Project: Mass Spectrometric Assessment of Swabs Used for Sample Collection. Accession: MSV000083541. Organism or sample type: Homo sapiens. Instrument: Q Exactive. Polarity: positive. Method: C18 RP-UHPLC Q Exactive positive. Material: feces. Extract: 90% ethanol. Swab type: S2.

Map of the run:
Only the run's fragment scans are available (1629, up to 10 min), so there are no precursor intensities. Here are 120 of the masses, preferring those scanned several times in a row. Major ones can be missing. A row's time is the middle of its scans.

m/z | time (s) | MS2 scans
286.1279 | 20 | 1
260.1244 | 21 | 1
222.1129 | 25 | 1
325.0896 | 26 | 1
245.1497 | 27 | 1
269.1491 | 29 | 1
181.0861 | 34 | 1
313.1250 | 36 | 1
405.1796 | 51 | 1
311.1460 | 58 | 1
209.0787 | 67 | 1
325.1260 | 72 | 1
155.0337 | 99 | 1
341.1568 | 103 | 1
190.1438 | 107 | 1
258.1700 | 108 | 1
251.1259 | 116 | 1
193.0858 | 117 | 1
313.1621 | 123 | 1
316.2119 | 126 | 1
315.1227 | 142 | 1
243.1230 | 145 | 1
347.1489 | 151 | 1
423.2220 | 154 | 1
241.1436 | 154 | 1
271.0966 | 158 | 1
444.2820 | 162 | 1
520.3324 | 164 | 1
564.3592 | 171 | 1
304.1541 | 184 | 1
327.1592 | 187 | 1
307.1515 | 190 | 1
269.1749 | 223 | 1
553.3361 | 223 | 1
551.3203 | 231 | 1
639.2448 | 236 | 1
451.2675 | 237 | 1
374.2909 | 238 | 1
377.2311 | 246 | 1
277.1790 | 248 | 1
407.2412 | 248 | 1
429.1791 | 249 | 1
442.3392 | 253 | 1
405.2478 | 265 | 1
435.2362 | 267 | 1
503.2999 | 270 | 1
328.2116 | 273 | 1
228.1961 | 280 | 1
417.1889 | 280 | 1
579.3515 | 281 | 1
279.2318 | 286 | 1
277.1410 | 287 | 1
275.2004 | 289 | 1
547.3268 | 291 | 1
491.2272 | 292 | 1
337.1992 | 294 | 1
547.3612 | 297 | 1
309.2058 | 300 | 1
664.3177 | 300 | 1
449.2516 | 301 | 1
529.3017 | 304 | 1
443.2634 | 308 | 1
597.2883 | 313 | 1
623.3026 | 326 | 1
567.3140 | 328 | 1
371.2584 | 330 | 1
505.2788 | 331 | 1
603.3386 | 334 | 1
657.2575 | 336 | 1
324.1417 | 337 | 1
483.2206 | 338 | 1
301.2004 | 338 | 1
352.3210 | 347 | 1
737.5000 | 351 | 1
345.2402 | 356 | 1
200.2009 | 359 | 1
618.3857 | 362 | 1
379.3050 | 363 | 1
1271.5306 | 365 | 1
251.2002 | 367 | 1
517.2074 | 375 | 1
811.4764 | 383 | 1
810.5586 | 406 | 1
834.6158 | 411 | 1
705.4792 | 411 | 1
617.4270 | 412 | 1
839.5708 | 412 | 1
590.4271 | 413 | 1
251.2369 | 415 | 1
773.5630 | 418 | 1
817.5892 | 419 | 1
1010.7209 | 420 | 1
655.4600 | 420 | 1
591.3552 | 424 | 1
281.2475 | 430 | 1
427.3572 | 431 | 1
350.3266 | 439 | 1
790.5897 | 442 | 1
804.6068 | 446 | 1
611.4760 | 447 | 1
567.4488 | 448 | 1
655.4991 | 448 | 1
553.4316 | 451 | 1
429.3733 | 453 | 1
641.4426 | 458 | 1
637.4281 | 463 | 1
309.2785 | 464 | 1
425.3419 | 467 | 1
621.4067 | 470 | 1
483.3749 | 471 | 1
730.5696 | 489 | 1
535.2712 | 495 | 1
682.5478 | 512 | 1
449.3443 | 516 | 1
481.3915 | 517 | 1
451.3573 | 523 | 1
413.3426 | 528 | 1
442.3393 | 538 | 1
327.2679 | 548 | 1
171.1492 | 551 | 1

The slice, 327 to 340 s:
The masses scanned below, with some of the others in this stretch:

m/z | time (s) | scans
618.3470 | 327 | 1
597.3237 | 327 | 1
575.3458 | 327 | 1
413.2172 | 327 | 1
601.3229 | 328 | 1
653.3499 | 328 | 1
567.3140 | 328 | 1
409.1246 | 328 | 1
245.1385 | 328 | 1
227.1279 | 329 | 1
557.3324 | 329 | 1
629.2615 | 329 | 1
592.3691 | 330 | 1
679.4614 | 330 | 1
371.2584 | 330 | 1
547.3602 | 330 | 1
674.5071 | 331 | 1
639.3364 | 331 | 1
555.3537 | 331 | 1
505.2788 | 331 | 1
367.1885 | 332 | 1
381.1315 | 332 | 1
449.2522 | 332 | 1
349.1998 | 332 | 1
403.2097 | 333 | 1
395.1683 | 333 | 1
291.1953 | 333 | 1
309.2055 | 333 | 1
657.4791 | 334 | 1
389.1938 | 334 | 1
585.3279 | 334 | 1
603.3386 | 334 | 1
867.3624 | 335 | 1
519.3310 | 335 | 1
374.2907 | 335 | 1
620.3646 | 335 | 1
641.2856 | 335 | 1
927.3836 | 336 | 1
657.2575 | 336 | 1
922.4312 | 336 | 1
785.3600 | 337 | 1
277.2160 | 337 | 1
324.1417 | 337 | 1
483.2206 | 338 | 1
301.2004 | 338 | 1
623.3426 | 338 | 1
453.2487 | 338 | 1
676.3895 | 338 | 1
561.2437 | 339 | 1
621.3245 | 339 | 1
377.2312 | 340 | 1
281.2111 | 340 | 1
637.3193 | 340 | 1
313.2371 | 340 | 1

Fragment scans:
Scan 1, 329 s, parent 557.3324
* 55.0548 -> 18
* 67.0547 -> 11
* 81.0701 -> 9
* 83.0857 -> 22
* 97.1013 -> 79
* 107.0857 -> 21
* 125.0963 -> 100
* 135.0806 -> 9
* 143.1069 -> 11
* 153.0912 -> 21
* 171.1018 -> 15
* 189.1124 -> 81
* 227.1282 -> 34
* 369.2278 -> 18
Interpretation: Ion formula probably C29H49O10+. A better scan would help confirm this.
Assigned peaks:
55.0548: C4H7+
67.0547: C5H7+
81.0701: C6H9+
83.0857: C6H11+
97.1013: C7H13+
107.0857: C8H11+
125.0963: C8H13O+
135.0806: C9H11O+
143.1069: C8H15O2+
153.0912: C9H13O2+
171.1018: C9H15O3+
189.1124: C9H17O4+
227.1282: C12H19O4+
369.2278: C20H33O6+

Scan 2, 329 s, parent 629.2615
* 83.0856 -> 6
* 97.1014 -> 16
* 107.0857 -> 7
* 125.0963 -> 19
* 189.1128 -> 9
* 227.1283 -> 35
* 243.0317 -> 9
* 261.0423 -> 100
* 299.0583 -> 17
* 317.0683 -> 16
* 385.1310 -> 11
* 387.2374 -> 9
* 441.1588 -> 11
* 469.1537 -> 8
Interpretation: By mass alone: 125.0963 C8H13O+, 107.0857 C8H11+, 97.1014 C7H13+, 83.0856 C6H11+. Formula: undetermined. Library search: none.

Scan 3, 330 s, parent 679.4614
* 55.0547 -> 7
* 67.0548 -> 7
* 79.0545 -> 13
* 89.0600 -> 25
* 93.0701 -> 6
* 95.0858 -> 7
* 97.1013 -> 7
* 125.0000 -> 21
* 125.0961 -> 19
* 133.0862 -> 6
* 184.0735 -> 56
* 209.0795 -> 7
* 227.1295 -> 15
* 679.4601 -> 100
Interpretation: By mass alone: 133.0862 C6H13O3+, 125.0961 C8H13O+, 97.1013 C7H13+, 95.0858 C7H11+, 93.0701 C7H9+, 89.0600 C4H9O2+, 79.0545 C6H7+, 67.0548 C5H7+, 55.0547 C4H7+. Often a marker: 89.0600 (polyethylene glycol unit); isomers are possible. Formula: undetermined. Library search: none.

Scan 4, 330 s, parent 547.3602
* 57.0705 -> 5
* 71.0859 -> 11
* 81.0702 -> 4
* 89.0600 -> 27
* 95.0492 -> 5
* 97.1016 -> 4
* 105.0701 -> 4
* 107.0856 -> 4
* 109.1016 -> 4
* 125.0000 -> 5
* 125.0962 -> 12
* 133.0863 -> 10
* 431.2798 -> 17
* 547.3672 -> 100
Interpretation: By mass alone: 133.0863 C6H13O3+, 125.0962 C8H13O+, 109.1016 C8H13+, 107.0856 C8H11+, 105.0701 C8H9+, 97.1016 C7H13+, 95.0492 C6H7O+, 89.0600 C4H9O2+, 81.0702 C6H9+, 71.0859 C5H11+, 57.0705 C4H9+. Often a marker: 133.0863 (polyethylene glycol unit), 89.0600 (polyethylene glycol unit); isomers are possible. Candidate ion formulas, none certain: C27H51N2O9+ 0.31. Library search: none.

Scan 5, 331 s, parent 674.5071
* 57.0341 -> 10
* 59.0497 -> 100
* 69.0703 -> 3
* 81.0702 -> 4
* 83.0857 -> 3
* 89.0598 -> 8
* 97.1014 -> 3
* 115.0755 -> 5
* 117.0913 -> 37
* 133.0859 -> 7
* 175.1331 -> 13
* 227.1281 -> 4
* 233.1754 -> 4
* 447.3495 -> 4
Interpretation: PPG (11), CC(O)COC(C)COC(C)COC(C)COC(C)COC(C)COC(C)COC(C)COC(C)COC(C)COC(C)CO; C33H68O12, [M+NH4]+. No standard was run.
Assigned peaks:
57.0341: C3H5O+
59.0497: C3H7O+
81.0702: C6H9+
89.0598: C4H9O2+
115.0755: C6H11O2+
117.0913: C6H13O2+
133.0859: C6H13O3+
175.1331: C9H19O3+
227.1281: C12H19O4+
Candidates for C33H68O12 [M+NH4]+, with the chance of each:
PPG (11), CC(O)COC(C)COC(C)COC(C)COC(C)COC(C)COC(C)COC(C)COC(C)COC(C)COC(C)CO (0.92)
not listed (0.08)

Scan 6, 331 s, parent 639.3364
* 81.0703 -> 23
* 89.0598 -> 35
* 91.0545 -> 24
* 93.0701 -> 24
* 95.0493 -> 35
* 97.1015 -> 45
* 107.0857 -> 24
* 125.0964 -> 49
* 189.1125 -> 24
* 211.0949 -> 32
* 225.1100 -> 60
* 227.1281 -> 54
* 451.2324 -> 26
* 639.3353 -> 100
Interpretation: By mass alone: 125.0964 C8H13O+, 107.0857 C8H11+, 97.1015 C7H13+, 95.0493 C6H7O+, 93.0701 C7H9+, 91.0545 C7H7+, 89.0598 C4H9O2+, 81.0703 C6H9+. Often a marker: 91.0545 (benzyl or tropylium), 89.0598 (polyethylene glycol unit); isomers are possible. Candidate ion formulas, none certain: C31H52NaO12+ 0.12. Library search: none.

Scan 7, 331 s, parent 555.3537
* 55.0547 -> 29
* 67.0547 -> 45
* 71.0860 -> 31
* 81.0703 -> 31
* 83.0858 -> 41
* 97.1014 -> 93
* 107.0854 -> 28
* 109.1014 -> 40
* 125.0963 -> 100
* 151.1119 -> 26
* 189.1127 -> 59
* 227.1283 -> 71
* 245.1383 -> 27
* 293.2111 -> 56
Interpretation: Ion formula probably C30H51O9+.
Assigned peaks:
55.0547: C4H7+
67.0547: C5H7+
71.0860: C5H11+
81.0703: C6H9+
83.0858: C6H11+
97.1014: C7H13+
107.0854: C8H11+
109.1014: C8H13+
125.0963: C8H13O+
151.1119: C10H15O+
189.1127: C9H17O4+
227.1283: C12H19O4+
245.1383: C12H21O5+
293.2111: C18H29O3+

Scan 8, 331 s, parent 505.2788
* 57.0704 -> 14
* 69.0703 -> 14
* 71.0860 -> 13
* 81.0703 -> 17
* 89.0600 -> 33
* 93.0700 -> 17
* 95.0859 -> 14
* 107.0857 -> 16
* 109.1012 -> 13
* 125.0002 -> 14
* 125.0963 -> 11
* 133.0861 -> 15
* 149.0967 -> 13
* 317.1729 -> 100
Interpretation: C26H42NaO8+; most likely C26H42O8 as [M+Na]+. No structure assigned. A better scan would help confirm this.
Assigned peaks:
57.0704: C4H9+
69.0703: C5H9+
71.0860: C5H11+
81.0703: C6H9+
89.0600: C4H9O2+
93.0700: C7H9+
95.0859: C7H11+
107.0857: C8H11+
109.1012: C8H13+
125.0963: C8H13O+
133.0861: C6H13O3+
149.0967: C10H13O+
317.1729: C17H26NaO4+

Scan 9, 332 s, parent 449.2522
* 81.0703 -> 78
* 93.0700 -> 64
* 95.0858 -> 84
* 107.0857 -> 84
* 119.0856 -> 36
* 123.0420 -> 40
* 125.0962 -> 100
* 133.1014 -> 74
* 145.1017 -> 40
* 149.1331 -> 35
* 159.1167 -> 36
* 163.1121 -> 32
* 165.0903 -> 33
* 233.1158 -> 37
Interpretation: Ion formula probably C25H37O7+. A better scan would help confirm this.
Assigned peaks:
81.0703: C6H9+
93.0700: C7H9+
95.0858: C7H11+
107.0857: C8H11+
119.0856: C9H11+
125.0962: C8H13O+
133.1014: C10H13+
145.1017: C11H13+
149.1331: C11H17+
159.1167: C12H15+
163.1121: C11H15O+
165.0903: C10H13O2+

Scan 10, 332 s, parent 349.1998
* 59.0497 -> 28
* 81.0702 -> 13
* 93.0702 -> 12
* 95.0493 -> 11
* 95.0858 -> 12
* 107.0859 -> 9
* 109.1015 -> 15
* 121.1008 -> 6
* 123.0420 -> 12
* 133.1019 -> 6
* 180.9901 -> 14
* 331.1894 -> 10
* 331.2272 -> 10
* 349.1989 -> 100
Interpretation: Losses from the precursor: H2O to 331.1894. By mass alone: 133.1019 C10H13+, 121.1008 C9H13+, 109.1015 C8H13+, 107.0859 C8H11+, 95.0858 C7H11+, 95.0493 C6H7O+, 93.0702 C7H9+, 81.0702 C6H9+, 59.0497 C3H7O+. Candidate ion formulas, none certain: C18H30NaO5+ 0.10. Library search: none.

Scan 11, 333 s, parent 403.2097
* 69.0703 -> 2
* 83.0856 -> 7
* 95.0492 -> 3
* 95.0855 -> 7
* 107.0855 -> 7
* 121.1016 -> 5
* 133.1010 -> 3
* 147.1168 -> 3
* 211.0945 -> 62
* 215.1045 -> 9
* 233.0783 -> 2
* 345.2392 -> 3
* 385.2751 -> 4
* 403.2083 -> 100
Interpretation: C21H32NaO6+; most likely C21H32O6 as [M+Na]+. No structure assigned.
Assigned peaks:
83.0856: C6H11+
95.0492: C6H7O+
95.0855: C7H11+
107.0855: C8H11+
121.1016: C9H13+
133.1010: C10H13+
147.1168: C11H15+
211.0945: C9H16NaO4+
215.1045: C12H16NaO2+
233.0783: C11H14NaO4+
403.2083: C21H32NaO6+ precursor

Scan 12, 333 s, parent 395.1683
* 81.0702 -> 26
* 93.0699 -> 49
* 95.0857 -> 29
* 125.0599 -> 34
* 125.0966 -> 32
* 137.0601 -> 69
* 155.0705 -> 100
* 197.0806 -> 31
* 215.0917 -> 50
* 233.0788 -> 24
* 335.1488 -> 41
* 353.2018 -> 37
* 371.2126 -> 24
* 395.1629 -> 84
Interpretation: C18H28NaO8+; most likely C18H28O8 as [M+Na]+. No structure assigned. A better scan would help confirm this.
Assigned peaks:
81.0702: C6H9+
93.0699: C7H9+
95.0857: C7H11+
125.0599: C7H9O2+
125.0966: C8H13O+
137.0601: C8H9O2+
155.0705: C8H11O3+
197.0806: C10H13O4+
215.0917: C10H15O5+
233.0788: C11H14NaO4+
335.1488: C18H23O6+

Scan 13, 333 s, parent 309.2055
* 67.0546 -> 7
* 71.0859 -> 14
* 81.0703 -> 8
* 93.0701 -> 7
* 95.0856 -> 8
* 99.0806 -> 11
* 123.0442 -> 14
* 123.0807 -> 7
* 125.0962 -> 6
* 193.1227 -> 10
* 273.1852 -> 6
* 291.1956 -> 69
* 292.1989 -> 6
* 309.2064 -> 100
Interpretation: Tentatively the lipid FA 18:4;O2 (C18H28O4, [M+H]+).
Assigned peaks:
67.0546: C5H7+
71.0859: C5H11+
81.0703: C6H9+
93.0701: C7H9+
95.0856: C7H11+
99.0806: C6H11O+
123.0442: C7H7O2+
123.0807: C8H11O+
125.0962: C8H13O+
193.1227: C12H17O2+
273.1852: C18H25O2+ (loss of 2 H2O)
291.1956: C18H27O3+ (loss of H2O)
309.2064: C18H29O4+ precursor

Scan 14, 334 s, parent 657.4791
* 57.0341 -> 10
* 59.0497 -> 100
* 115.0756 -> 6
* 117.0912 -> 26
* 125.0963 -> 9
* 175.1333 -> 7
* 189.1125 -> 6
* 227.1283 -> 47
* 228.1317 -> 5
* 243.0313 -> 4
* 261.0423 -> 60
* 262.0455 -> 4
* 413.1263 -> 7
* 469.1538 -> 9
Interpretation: Elutes with scan 5, and together they fit one molecule, C33H68O12, as [M+NH4]+ there and [M+H]+ here. Tentatively PPG (11), CC(O)COC(C)COC(C)COC(C)COC(C)COC(C)COC(C)COC(C)COC(C)COC(C)COC(C)CO (C33H68O12, [M+H]+). A better scan would help confirm this.
Assigned peaks:
57.0341: C3H5O+
59.0497: C3H7O+
115.0756: C6H11O2+
117.0912: C6H13O2+
125.0963: C8H13O+
175.1333: C9H19O3+
189.1125: C9H17O4+
227.1283: C12H19O4+
Candidates for C33H68O12 [M+H]+, with the chance of each:
PPG (11), CC(O)COC(C)COC(C)COC(C)COC(C)COC(C)COC(C)COC(C)COC(C)COC(C)COC(C)CO (0.60)
not listed (0.40)

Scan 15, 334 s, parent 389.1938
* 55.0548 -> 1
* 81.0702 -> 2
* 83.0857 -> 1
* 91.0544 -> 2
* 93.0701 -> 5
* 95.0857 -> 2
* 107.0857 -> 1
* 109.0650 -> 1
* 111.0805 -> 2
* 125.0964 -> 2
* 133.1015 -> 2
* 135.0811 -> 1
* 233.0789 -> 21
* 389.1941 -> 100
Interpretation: C20H30NaO6+; most likely C20H30O6 as [M+Na]+. No structure assigned.
Assigned peaks:
55.0548: C4H7+
81.0702: C6H9+
83.0857: C6H11+
91.0544: C7H7+
93.0701: C7H9+
95.0857: C7H11+
107.0857: C8H11+
109.0650: C7H9O+
111.0805: C7H11O+
125.0964: C8H13O+
133.1015: C10H13+
135.0811: C9H11O+
233.0789: C11H14NaO4+
389.1941: C20H30NaO6+ precursor

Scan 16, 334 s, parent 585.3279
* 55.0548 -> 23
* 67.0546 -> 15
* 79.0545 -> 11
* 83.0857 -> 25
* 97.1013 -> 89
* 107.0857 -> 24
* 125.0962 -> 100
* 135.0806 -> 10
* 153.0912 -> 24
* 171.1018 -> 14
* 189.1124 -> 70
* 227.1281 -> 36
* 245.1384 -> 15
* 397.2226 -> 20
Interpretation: Ion formula probably C30H49O11+.
Assigned peaks:
55.0548: C4H7+
67.0546: C5H7+
79.0545: C6H7+
83.0857: C6H11+
97.1013: C7H13+
107.0857: C8H11+
125.0962: C8H13O+
135.0806: C9H11O+
153.0912: C9H13O2+
171.1018: C9H15O3+
189.1124: C9H17O4+
227.1281: C12H19O4+
245.1384: C12H21O5+
397.2226: C21H33O7+

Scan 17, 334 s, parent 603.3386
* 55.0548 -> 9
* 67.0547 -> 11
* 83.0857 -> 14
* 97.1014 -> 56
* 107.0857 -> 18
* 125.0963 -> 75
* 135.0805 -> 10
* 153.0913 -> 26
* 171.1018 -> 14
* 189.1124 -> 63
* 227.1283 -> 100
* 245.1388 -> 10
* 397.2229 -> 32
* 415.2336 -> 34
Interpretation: Ion formula probably C30H51O12+.
Assigned peaks:
55.0548: C4H7+
67.0547: C5H7+
83.0857: C6H11+
97.1014: C7H13+
107.0857: C8H11+
125.0963: C8H13O+
135.0805: C9H11O+
153.0913: C9H13O2+
171.1018: C9H15O3+
189.1124: C9H17O4+
227.1283: C12H19O4+
245.1388: C12H21O5+
397.2229: C21H33O7+
415.2336: C21H35O8+

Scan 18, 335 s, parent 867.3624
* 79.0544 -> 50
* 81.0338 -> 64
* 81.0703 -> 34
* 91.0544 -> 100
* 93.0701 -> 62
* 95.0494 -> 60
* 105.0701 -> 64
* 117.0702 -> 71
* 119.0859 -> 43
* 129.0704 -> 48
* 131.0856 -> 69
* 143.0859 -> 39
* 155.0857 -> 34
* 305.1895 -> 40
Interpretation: By mass alone: 155.0857 C12H11+, 143.0859 C11H11+, 131.0856 C10H11+, 129.0704 C10H9+, 119.0859 C9H11+, 117.0702 C9H9+, 105.0701 C8H9+, 95.0494 C6H7O+, 93.0701 C7H9+, 91.0544 C7H7+, 81.0703 C6H9+, 81.0338 C5H5O+, 79.0544 C6H7+. Often a marker: 91.0544 (benzyl or tropylium); isomers are possible. Formula: undetermined. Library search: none.

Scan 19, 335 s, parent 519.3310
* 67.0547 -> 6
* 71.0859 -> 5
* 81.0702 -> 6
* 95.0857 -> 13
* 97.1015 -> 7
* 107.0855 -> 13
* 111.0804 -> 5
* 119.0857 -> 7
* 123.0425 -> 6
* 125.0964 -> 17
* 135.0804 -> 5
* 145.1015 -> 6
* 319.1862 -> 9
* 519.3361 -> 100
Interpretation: By mass alone: 145.1015 C11H13+, 125.0964 C8H13O+, 119.0857 C9H11+, 107.0855 C8H11+, 97.1015 C7H13+, 95.0857 C7H11+, 81.0702 C6H9+, 71.0859 C5H11+, 67.0547 C5H7+. Formula: undetermined. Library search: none.

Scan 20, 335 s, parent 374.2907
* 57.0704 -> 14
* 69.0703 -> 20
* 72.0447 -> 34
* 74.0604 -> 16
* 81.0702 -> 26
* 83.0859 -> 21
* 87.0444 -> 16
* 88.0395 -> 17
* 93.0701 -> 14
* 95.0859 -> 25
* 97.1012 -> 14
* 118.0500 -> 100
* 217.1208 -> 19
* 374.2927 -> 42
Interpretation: Ion formula probably C20H40NO5+. The call may need more than this one scan.
Assigned peaks:
57.0704: C4H9+
69.0703: C5H9+
81.0702: C6H9+
83.0859: C6H11+
87.0444: C4H7O2+
93.0701: C7H9+
95.0859: C7H11+
97.1012: C7H13+
374.2927: C20H40NO5+ precursor

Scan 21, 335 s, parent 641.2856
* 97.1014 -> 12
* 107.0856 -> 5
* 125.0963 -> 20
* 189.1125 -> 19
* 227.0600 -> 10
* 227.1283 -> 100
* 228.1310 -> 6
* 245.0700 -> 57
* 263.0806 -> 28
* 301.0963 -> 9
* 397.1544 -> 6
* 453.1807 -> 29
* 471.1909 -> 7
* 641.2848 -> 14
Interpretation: By mass alone: 125.0963 C8H13O+, 97.1014 C7H13+. Formula: undetermined. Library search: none.

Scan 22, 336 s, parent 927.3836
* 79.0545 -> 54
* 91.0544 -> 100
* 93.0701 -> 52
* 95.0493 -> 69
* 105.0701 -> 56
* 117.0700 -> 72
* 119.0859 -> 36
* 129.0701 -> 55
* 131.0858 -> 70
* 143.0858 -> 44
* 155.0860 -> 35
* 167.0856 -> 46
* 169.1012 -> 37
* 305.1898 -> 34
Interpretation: By mass alone: 169.1012 C13H13+, 155.0860 C12H11+, 143.0858 C11H11+, 131.0858 C10H11+, 129.0701 C10H9+, 119.0859 C9H11+, 117.0700 C9H9+, 105.0701 C8H9+, 95.0493 C6H7O+, 93.0701 C7H9+, 91.0544 C7H7+, 79.0545 C6H7+. Often a marker: 91.0544 (benzyl or tropylium); isomers are possible. Formula: undetermined. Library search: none.

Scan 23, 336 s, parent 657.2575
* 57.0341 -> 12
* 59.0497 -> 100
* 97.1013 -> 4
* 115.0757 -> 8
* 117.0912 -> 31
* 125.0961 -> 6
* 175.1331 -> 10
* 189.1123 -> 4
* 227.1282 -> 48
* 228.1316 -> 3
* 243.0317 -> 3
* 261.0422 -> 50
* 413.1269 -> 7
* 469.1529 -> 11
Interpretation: By mass alone: 125.0961 C8H13O+, 117.0912 C6H13O2+, 115.0757 C6H11O2+, 59.0497 C3H7O+, 57.0341 C3H5O+. Formula: undetermined. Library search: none.

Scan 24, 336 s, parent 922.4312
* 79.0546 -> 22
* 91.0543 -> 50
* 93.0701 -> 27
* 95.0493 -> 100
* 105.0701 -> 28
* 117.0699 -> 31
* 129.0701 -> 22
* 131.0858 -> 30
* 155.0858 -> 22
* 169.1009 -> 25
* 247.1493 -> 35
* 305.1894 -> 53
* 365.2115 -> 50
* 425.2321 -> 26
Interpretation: By mass alone: 169.1009 C13H13+, 155.0858 C12H11+, 131.0858 C10H11+, 129.0701 C10H9+, 117.0699 C9H9+, 105.0701 C8H9+, 95.0493 C6H7O+, 93.0701 C7H9+, 91.0543 C7H7+, 79.0546 C6H7+. Often a marker: 91.0543 (benzyl or tropylium); isomers are possible. Formula: undetermined. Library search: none.

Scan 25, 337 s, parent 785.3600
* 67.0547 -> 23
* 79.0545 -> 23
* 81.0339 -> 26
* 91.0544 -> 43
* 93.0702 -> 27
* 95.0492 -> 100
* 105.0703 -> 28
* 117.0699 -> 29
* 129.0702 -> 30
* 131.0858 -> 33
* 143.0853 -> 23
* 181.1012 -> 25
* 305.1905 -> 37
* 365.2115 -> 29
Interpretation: By mass alone: 143.0853 C11H11+, 131.0858 C10H11+, 129.0702 C10H9+, 117.0699 C9H9+, 105.0703 C8H9+, 95.0492 C6H7O+, 93.0702 C7H9+, 91.0544 C7H7+, 81.0339 C5H5O+, 79.0545 C6H7+, 67.0547 C5H7+. Often a marker: 91.0544 (benzyl or tropylium); isomers are possible. Formula: undetermined. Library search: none.

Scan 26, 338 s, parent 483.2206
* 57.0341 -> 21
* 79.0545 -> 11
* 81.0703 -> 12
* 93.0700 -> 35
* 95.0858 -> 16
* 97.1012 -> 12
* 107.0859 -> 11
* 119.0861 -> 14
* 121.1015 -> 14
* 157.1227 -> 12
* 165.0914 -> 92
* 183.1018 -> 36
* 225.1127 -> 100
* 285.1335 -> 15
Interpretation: Ion formula probably C22H36NaO10+. This ion alone may not settle the call.
Assigned peaks:
57.0341: C3H5O+
79.0545: C6H7+
81.0703: C6H9+
93.0700: C7H9+
95.0858: C7H11+
97.1012: C7H13+
107.0859: C8H11+
119.0861: C9H11+
121.1015: C9H13+
157.1227: C9H17O2+
165.0914: C10H13O2+
183.1018: C10H15O3+
225.1127: C12H17O4+
285.1335: C14H21O6+

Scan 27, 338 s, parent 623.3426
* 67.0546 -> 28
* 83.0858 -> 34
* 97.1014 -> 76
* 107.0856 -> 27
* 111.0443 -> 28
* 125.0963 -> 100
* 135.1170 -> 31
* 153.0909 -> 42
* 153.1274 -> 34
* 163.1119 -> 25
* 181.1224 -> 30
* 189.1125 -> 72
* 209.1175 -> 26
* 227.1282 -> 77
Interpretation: Candidate ion formulas, none certain: C33H51O11+ 0.75. Top candidate: [M+H]+ of C33H50O11. Assuming C33H51O11+: fragments: 227.1282 C12H19O4+, 209.1175 C12H17O3+, 189.1125 C9H17O4+, 181.1224 C11H17O2+, 163.1119 C11H15O+, 153.1274 C10H17O+, 153.0909 C9H13O2+, 135.1170 C10H15+, 125.0963 C8H13O+, 111.0443 C6H7O2+, 107.0856 C8H11+, 97.1014 C7H13+, 83.0858 C6H11+, 67.0546 C5H7+. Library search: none.

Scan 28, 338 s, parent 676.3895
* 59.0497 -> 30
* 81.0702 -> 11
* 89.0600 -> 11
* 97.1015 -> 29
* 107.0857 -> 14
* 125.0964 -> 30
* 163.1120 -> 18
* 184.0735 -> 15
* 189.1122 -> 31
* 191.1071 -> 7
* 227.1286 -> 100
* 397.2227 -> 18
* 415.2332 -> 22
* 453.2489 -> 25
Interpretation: C33H58NO13+; most likely C33H54O13 as [M+NH4]+. No structure assigned. A better scan would help confirm this.
Assigned peaks:
59.0497: C3H7O+
81.0702: C6H9+
89.0600: C4H9O2+
97.1015: C7H13+
107.0857: C8H11+
125.0964: C8H13O+
163.1120: C11H15O+
189.1122: C9H17O4+
191.1071: C12H15O2+
227.1286: C12H19O4+
397.2227: C21H33O7+
415.2332: C21H35O8+
453.2489: C24H37O8+

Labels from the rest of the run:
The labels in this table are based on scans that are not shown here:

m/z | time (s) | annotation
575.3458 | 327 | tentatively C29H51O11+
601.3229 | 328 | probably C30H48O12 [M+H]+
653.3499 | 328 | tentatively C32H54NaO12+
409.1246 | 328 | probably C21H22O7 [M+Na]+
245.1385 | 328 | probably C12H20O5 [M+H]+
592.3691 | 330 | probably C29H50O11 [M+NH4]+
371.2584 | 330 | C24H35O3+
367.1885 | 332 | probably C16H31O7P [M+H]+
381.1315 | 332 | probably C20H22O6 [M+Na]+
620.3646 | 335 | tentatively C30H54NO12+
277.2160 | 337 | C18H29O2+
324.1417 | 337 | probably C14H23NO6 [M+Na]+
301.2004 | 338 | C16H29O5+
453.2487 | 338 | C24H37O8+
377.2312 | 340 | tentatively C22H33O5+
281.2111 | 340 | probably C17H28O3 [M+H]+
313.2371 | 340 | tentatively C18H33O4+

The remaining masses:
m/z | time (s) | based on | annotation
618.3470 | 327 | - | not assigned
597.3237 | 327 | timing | probably [M+Na]+ of the molecule that gives 592.3691 (C29H50O11)
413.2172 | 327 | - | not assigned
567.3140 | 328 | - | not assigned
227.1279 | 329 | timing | probably [M+H-H2O]+ of the molecule that gives 245.1385 (C12H20O5)
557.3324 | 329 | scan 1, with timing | probably [M+H-H2O]+ of the molecule that gives 592.3691 (C29H50O11)
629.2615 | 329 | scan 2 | not assigned
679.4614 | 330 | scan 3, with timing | probably [M+Na]+ of the molecule that gives 674.5071 (PPG (11)), usually a lab contaminant
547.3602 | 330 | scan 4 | not assigned
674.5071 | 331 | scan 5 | PPG (11), C33H68O12 [M+NH4]+, usually a lab contaminant
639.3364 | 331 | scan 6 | not assigned
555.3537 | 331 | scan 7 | tentatively C30H51O9+
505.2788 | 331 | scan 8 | probably C26H42O8 [M+Na]+
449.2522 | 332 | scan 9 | tentatively C25H37O7+
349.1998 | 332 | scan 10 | not assigned
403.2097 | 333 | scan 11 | probably C21H32O6 [M+Na]+
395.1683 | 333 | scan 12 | probably C18H28O8 [M+Na]+
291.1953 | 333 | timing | probably [M+H-H2O]+ of the molecule that gives 309.2055 (tentatively FA 18:4;O2)
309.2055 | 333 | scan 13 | tentatively FA 18:4;O2, C18H28O4 [M+H]+
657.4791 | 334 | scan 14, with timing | probably [M+H]+ of the molecule that gives 674.5071 (PPG (11)), usually a lab contaminant
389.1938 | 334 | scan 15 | probably C20H30O6 [M+Na]+
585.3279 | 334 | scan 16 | tentatively C30H49O11+
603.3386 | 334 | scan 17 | tentatively C30H51O12+
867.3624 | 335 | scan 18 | not assigned
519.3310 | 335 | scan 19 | not assigned
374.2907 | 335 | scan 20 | tentatively C20H40NO5+
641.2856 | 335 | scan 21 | not assigned
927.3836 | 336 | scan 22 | not assigned
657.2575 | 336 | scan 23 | not assigned
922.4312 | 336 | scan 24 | not assigned
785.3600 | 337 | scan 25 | not assigned
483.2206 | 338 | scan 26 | tentatively C22H36NaO10+
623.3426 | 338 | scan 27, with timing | probably [M+H-2H2O]+ of the molecule that gives 676.3895 (C33H54O13)
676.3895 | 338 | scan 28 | probably C33H54O13 [M+NH4]+
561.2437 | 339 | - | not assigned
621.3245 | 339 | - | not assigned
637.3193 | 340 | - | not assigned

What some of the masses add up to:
- At 328 s, 2 masses probably come from one molecule, C12H20O5: 245.1385 [M+H]+ and 227.1279 [M+H-H2O]+.
- At 330 s, 3 masses probably come from one molecule, C29H50O11: 592.3691 [M+NH4]+, 597.3237 [M+Na]+ and 557.3324 [M+H-H2O]+.
- At 331 s, 3 masses probably come from one molecule, PPG (11) (C33H68O12), usually a lab contaminant: 674.5071 [M+NH4]+, 657.4791 [M+H]+ and 679.4614 [M+Na]+.
- At 333 s, 2 masses probably come from one molecule, tentatively FA 18:4;O2 (C18H28O4): 309.2055 [M+H]+ and 291.1953 [M+H-H2O]+.
- At 338 s, 2 masses probably come from one molecule, C33H54O13: 676.3895 [M+NH4]+ and 623.3426 [M+H-2H2O]+.